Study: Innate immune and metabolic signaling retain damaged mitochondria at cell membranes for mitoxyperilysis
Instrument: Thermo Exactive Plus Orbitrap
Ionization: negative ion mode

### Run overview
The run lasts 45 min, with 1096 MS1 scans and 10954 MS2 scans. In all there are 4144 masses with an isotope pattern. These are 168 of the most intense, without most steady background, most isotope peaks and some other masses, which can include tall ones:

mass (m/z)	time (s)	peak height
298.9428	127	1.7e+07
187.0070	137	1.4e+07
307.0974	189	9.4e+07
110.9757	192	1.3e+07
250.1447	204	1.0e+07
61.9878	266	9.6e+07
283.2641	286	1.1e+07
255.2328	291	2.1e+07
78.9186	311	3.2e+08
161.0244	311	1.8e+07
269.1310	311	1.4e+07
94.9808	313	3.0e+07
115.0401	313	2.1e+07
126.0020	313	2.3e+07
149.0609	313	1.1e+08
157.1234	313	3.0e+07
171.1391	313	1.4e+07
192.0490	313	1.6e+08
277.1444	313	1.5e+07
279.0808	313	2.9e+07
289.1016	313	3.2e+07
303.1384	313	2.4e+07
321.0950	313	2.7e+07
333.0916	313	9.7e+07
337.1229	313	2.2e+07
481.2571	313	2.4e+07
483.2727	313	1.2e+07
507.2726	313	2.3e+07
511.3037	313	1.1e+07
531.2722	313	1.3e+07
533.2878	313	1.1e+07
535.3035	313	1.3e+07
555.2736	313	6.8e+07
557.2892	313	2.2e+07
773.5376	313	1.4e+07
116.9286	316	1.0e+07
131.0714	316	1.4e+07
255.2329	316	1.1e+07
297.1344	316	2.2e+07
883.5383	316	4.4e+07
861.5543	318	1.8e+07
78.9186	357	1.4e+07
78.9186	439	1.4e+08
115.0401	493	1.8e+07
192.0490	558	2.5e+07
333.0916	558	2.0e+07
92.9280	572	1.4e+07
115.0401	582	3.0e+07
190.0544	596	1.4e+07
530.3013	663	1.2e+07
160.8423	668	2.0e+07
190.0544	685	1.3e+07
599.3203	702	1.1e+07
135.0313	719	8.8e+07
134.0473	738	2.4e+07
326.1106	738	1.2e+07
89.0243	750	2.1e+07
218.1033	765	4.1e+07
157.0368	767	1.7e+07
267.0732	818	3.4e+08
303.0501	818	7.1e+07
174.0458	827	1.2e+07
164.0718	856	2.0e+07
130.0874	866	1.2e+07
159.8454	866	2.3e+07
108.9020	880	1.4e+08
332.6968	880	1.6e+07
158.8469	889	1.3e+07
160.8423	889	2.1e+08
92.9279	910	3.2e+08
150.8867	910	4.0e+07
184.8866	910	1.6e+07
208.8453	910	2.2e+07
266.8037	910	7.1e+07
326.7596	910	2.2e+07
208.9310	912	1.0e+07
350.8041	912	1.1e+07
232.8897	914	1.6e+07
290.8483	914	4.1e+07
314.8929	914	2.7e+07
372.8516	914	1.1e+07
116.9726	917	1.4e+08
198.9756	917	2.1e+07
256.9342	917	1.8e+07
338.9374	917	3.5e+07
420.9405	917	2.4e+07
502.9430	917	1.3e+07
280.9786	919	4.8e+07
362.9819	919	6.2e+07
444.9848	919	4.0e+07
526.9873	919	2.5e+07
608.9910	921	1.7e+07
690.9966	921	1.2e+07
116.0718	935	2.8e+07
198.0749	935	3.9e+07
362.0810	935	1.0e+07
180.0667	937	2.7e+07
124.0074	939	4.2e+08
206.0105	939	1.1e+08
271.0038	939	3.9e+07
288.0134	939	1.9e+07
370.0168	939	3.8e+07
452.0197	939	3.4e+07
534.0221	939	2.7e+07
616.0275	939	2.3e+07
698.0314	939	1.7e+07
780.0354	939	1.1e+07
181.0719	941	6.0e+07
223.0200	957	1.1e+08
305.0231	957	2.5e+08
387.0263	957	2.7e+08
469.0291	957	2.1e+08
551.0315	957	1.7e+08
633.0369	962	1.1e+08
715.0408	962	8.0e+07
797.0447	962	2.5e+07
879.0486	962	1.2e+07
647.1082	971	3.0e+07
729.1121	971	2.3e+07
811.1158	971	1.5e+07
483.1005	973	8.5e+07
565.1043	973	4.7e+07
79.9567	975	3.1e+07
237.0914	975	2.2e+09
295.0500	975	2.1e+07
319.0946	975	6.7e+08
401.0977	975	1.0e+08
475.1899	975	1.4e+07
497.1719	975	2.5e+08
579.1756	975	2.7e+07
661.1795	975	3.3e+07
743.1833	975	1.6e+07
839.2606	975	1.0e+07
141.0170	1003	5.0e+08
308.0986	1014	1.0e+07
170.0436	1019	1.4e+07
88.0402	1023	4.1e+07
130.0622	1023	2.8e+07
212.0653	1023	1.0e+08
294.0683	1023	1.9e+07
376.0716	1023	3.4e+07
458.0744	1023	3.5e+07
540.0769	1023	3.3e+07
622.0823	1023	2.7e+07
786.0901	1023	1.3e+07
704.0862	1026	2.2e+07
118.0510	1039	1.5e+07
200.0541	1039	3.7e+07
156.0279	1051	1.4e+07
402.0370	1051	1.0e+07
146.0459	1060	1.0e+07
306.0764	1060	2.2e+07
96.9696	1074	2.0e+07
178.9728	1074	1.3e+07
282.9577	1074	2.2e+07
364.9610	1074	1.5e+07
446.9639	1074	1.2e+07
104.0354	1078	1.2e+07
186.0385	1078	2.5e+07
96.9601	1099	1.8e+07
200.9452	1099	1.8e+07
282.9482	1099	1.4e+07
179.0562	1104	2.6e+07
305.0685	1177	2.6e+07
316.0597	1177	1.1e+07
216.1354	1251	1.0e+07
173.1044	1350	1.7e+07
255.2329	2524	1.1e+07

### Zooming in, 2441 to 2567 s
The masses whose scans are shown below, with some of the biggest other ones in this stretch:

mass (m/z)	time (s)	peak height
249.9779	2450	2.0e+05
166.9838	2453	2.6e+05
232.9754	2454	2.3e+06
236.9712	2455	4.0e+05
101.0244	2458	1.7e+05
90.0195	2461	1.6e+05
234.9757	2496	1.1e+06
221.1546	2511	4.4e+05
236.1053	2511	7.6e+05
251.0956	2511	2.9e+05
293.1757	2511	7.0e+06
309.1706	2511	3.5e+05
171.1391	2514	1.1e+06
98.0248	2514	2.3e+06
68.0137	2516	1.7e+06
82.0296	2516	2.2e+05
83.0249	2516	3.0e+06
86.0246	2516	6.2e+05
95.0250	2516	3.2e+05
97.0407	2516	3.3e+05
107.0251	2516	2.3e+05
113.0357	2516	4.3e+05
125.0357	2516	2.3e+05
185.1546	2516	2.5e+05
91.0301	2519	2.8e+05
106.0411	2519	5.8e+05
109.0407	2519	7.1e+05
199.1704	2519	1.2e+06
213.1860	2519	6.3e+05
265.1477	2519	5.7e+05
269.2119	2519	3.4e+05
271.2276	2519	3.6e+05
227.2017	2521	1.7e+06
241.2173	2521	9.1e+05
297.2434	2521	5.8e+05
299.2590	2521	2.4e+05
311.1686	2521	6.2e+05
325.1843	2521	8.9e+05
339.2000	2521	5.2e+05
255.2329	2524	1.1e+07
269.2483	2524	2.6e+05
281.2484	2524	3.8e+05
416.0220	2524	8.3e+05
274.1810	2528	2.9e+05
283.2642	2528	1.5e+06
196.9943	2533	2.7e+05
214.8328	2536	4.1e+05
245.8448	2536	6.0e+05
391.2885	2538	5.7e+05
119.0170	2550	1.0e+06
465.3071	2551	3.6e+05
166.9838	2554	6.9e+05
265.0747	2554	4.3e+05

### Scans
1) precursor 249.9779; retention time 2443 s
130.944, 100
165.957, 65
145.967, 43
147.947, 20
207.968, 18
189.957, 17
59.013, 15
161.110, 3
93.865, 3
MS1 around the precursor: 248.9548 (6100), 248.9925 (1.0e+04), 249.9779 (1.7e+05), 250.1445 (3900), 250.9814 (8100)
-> Reads as inorganic or metal-containing ion. (p = 0.80)

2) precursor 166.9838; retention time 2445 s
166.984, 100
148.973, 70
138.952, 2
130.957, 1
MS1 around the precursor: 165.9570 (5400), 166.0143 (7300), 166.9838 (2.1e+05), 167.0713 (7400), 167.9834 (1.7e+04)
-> Reads as iron adduct ion (FeC3H11O2S-). A better scan would help confirm this. (p = 0.80)

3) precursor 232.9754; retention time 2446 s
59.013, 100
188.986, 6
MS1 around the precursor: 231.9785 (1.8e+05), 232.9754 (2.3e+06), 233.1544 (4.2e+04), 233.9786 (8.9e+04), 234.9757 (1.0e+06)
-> Low-mass fragments fit 59.013 C2H3O2-. Candidate ion formulas, none certain: C7H5O7S- 0.21.

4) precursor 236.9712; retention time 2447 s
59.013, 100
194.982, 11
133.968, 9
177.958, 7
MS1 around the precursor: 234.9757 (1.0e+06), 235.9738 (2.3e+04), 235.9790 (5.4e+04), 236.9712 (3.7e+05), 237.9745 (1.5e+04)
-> Low-mass fragments fit 59.013 C2H3O2-. Candidate ion formulas, none certain: C6H5O8S- 0.72. The first would be C6H6O8S as [M-H]-.

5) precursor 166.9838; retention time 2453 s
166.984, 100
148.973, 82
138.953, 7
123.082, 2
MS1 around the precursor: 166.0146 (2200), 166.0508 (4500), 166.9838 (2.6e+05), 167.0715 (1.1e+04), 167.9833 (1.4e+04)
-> Reads as iron adduct ion (FeC3H11O2S-). A better scan would help confirm this. (p = 0.80)

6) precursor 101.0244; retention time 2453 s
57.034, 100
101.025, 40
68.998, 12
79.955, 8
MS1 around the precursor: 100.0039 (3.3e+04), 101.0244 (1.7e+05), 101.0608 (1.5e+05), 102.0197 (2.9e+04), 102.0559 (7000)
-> Likely formula C4H6O3 ([M-H]-, ion C4H5O3-). (p = 0.88).
Assigned peaks: 57.034 C3H5O- | 68.998 C3HO2- | 101.025 C4H5O3- (precursor)

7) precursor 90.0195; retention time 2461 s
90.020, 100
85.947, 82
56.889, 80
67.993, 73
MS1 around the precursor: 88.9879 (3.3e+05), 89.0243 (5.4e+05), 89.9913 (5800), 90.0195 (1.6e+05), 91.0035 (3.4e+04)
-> Ion formula probably C2H4NO3-. Some main peaks are unassigned, so the spectrum may be mixed.

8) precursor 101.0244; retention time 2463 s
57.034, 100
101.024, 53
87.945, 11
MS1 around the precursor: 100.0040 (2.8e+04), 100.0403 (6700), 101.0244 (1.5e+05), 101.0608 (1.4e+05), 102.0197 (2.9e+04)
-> Likely formula C4H6O3 ([M-H]-, ion C4H5O3-). A better scan would help confirm this. (p = 0.93).
Candidates for C4H6O3 [M-H]-, with the chance of each: 0.11 3-methoxyprop-2-enoic acid, COC=CC(=O)O | 0.08 2-Oxobutyric acid, CCC(=O)C(=O)O | 0.04 2-methoxyprop-2-enoic acid, C=C(OC)C(=O)O | 0.03 Succinic acid semialdehyde, O=CCCC(=O)O | 0.74 other
Assigned peaks: 57.034 C3H5O- | 101.024 C4H5O3- (precursor)

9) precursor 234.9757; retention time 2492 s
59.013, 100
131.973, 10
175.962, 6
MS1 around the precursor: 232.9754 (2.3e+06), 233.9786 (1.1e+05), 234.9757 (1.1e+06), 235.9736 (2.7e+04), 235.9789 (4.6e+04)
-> Low-mass fragments fit 59.013 C2H3O2-. Candidate ion formulas, none certain: C6H4ClN2O6- 0.19.

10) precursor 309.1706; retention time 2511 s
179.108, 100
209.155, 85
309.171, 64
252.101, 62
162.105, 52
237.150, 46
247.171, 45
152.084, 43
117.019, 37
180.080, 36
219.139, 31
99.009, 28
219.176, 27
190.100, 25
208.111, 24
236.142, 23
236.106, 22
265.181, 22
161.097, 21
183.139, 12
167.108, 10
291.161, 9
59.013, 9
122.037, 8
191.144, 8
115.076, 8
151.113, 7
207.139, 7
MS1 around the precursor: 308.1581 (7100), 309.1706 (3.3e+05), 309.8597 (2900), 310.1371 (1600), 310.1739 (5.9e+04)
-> Likely formula C17H26O5 ([M-H]-, ion C17H25O5-). (p = 0.95).
Assigned peaks: 59.013 C2H3O2- | 99.009 C4H3O3- | 115.076 C6H11O2- | 117.019 C4H5O4- | 151.113 C10H15O- | 152.084 C9H12O2-• | 161.097 C11H13O- | 162.105 C11H14O-• | 167.108 C10H15O2- | 179.108 C11H15O2- | 180.080 C10H12O3-• | 183.139 C11H19O2- | 190.100 C12H14O2-• | 191.144 C13H19O- | 207.139 C13H19O2- | 208.111 C12H16O3-• | 209.155 C13H21O2- | 219.139 C14H19O2- | 219.176 C15H23O- | 236.106 C13H16O4-• | 236.142 C14H20O3-• | 237.150 C14H21O3- | 247.171 C16H23O2- | 252.101 C13H16O5-• | 265.181 C16H25O3- | 291.161 C17H23O4- | 309.171 C17H25O5- (precursor)

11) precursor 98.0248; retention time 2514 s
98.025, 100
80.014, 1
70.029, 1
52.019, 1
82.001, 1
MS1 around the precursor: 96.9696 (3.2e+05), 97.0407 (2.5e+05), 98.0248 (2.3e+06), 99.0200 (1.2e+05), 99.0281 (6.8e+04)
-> The ion is C4H4NO2-. (p = 0.99).
Assigned peaks: 52.019 C3H2N- | 70.029 C3H4NO- | 80.014 C4H2NO- | 98.025 C4H4NO2- (precursor)

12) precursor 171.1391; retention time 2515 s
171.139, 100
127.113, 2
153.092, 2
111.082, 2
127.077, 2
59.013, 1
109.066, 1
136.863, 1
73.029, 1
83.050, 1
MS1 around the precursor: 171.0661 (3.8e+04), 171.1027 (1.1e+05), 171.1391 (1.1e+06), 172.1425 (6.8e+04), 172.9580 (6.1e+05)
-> Likely formula C10H20O2 ([M-H]-, ion C10H19O2-). (p = 0.96).
Assigned peaks: 59.013 C2H3O2- | 73.029 C3H5O2- | 83.050 C5H7O- | 109.066 C7H9O- | 111.082 C7H11O- | 127.077 C7H11O2- | 127.113 C8H15O- | 171.139 C10H19O2- (precursor)

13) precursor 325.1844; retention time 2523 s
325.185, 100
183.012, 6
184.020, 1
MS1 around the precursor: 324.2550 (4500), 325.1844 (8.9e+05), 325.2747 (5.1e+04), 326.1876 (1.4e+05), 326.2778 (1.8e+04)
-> Likely formula C18H30O3S ([M-H]-, ion C18H29O3S-). (p = 1.00).
Candidates for C18H30O3S [M-H]-, with the chance of each: 0.09 4-dodecan-3-ylbenzenesulfonic acid, CCCCCCCCCC(CC)c1ccc(S(=O)(=O)O)cc1 | 0.09 4-dodecan-6-ylbenzenesulfonic acid, CCCCCCC(CCCCC)c1ccc(S(=O)(=O)O)cc1 | 0.06 4-dodecan-2-ylbenzenesulfonic acid, CCCCCCCCCCC(C)c1ccc(S(=O)(=O)O)cc1 | 0.05 Dodecylbenzenesulfonic acid, CCCCCCCCCCCCc1ccc(S(=O)(=O)O)cc1 | 0.71 other
Assigned peaks: 183.012 C8H7O3S- | 184.020 C8H8O3S-• | 325.185 C18H29O3S- (precursor)

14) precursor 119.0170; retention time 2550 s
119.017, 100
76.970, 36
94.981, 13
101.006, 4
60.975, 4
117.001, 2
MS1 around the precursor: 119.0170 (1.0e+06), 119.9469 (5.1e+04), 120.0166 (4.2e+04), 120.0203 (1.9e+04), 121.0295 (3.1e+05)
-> Reads as inorganic or metal-containing ion. (p = 0.80)

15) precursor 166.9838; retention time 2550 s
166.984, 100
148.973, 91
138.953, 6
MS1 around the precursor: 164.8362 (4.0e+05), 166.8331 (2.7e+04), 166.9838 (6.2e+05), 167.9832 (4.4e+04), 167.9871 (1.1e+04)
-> Reads as iron adduct ion (FeC3H11O2S-). (p = 0.82)

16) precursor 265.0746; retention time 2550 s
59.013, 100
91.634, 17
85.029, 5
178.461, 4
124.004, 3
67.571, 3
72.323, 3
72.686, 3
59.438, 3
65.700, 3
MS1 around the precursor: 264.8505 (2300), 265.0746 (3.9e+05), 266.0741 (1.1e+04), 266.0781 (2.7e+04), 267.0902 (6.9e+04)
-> Ion formula probably C10H17O6S-. (p = 0.60).
Assigned peaks: 59.013 C2H3O2- | 85.029 C4H5O2-

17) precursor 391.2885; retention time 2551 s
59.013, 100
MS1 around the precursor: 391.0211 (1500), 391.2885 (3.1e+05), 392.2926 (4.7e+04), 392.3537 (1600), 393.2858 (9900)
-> Low-mass fragments fit 59.013 C2H3O2-. Candidate ion formulas, none certain: C21H43O4S- 0.53. The first would be C21H44O4S as [M-H]-.

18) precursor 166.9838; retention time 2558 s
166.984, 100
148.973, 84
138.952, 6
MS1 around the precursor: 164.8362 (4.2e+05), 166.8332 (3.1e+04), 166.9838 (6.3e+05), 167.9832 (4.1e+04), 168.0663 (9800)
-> Reads as iron adduct ion (FeC3H11O2S-). (p = 0.82)

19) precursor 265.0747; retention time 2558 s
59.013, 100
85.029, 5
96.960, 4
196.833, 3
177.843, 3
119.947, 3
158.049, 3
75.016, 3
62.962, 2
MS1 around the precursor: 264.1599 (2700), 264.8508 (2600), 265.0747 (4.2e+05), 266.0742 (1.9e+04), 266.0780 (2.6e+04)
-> Candidate ion formulas, none certain: C10H17O6S- 0.56. The first would be C10H18O6S as [M-H]-. Assuming C10H17O6S-: assigned product ions: 85.029 C4H5O2-, 59.013 C2H3O2-.

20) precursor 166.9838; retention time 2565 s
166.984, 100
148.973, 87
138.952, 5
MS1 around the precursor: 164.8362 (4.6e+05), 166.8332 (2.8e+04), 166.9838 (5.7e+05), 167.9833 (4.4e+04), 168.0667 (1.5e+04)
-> Reads as iron adduct ion (FeC3H11O2S-). (p = 0.82)

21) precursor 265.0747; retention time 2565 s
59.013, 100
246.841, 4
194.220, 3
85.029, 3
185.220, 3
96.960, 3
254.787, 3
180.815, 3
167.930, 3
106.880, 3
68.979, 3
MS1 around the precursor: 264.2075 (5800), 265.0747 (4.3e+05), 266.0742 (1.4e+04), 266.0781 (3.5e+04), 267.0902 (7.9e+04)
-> Low-mass fragments fit 59.013 C2H3O2-. Candidate ion formulas, none certain: C10H17O6S- 0.57; C12H14N2O3P- 0.09. The first would be C10H18O6S as [M-H]-.

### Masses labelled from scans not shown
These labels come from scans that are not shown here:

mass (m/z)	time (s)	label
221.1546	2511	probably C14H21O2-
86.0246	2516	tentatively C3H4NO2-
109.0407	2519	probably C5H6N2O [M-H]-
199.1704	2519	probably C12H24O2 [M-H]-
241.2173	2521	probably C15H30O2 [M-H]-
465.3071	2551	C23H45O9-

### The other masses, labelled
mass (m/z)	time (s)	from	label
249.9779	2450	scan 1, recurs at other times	probably an inorganic or metal-containing ion (perhaps background, or a peak's tail)
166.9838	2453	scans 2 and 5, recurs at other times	probably an iron adduct ion (perhaps background, or a peak's tail)
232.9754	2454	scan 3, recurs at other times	unknown (perhaps background, or a peak's tail)
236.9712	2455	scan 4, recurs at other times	unknown (perhaps background, or a peak's tail)
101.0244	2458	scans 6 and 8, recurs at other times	probably C4H6O3 [M-H]- (perhaps background, or a peak's tail)
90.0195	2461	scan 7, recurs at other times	tentatively C2H4NO3- (the spectrum may be mixed) (perhaps background, or a peak's tail)
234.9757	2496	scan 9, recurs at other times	unknown (perhaps background, or a peak's tail)
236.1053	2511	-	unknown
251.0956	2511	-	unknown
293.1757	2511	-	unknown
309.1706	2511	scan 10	probably C17H26O5 [M-H]-
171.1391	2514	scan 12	probably C10H20O2 [M-H]-
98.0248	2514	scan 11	C4H4NO2-
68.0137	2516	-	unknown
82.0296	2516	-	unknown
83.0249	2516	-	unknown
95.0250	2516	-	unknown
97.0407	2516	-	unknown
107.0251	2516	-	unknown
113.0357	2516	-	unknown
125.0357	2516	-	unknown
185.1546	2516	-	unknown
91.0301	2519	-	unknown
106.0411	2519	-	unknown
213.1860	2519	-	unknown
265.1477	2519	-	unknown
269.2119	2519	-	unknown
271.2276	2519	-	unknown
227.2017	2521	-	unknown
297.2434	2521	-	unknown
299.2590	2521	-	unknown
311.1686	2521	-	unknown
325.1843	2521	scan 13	probably C18H30O3S [M-H]-
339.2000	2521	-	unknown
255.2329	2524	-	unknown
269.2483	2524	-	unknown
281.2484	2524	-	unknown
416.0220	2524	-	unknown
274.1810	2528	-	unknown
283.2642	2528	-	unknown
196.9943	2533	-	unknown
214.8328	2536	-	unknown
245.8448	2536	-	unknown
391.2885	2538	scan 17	unknown
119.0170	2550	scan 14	probably an inorganic or metal-containing ion
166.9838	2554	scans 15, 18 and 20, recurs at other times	probably an iron adduct ion (perhaps background, or a peak's tail)
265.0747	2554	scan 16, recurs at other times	tentatively C10H17O6S- (perhaps background, or a peak's tail)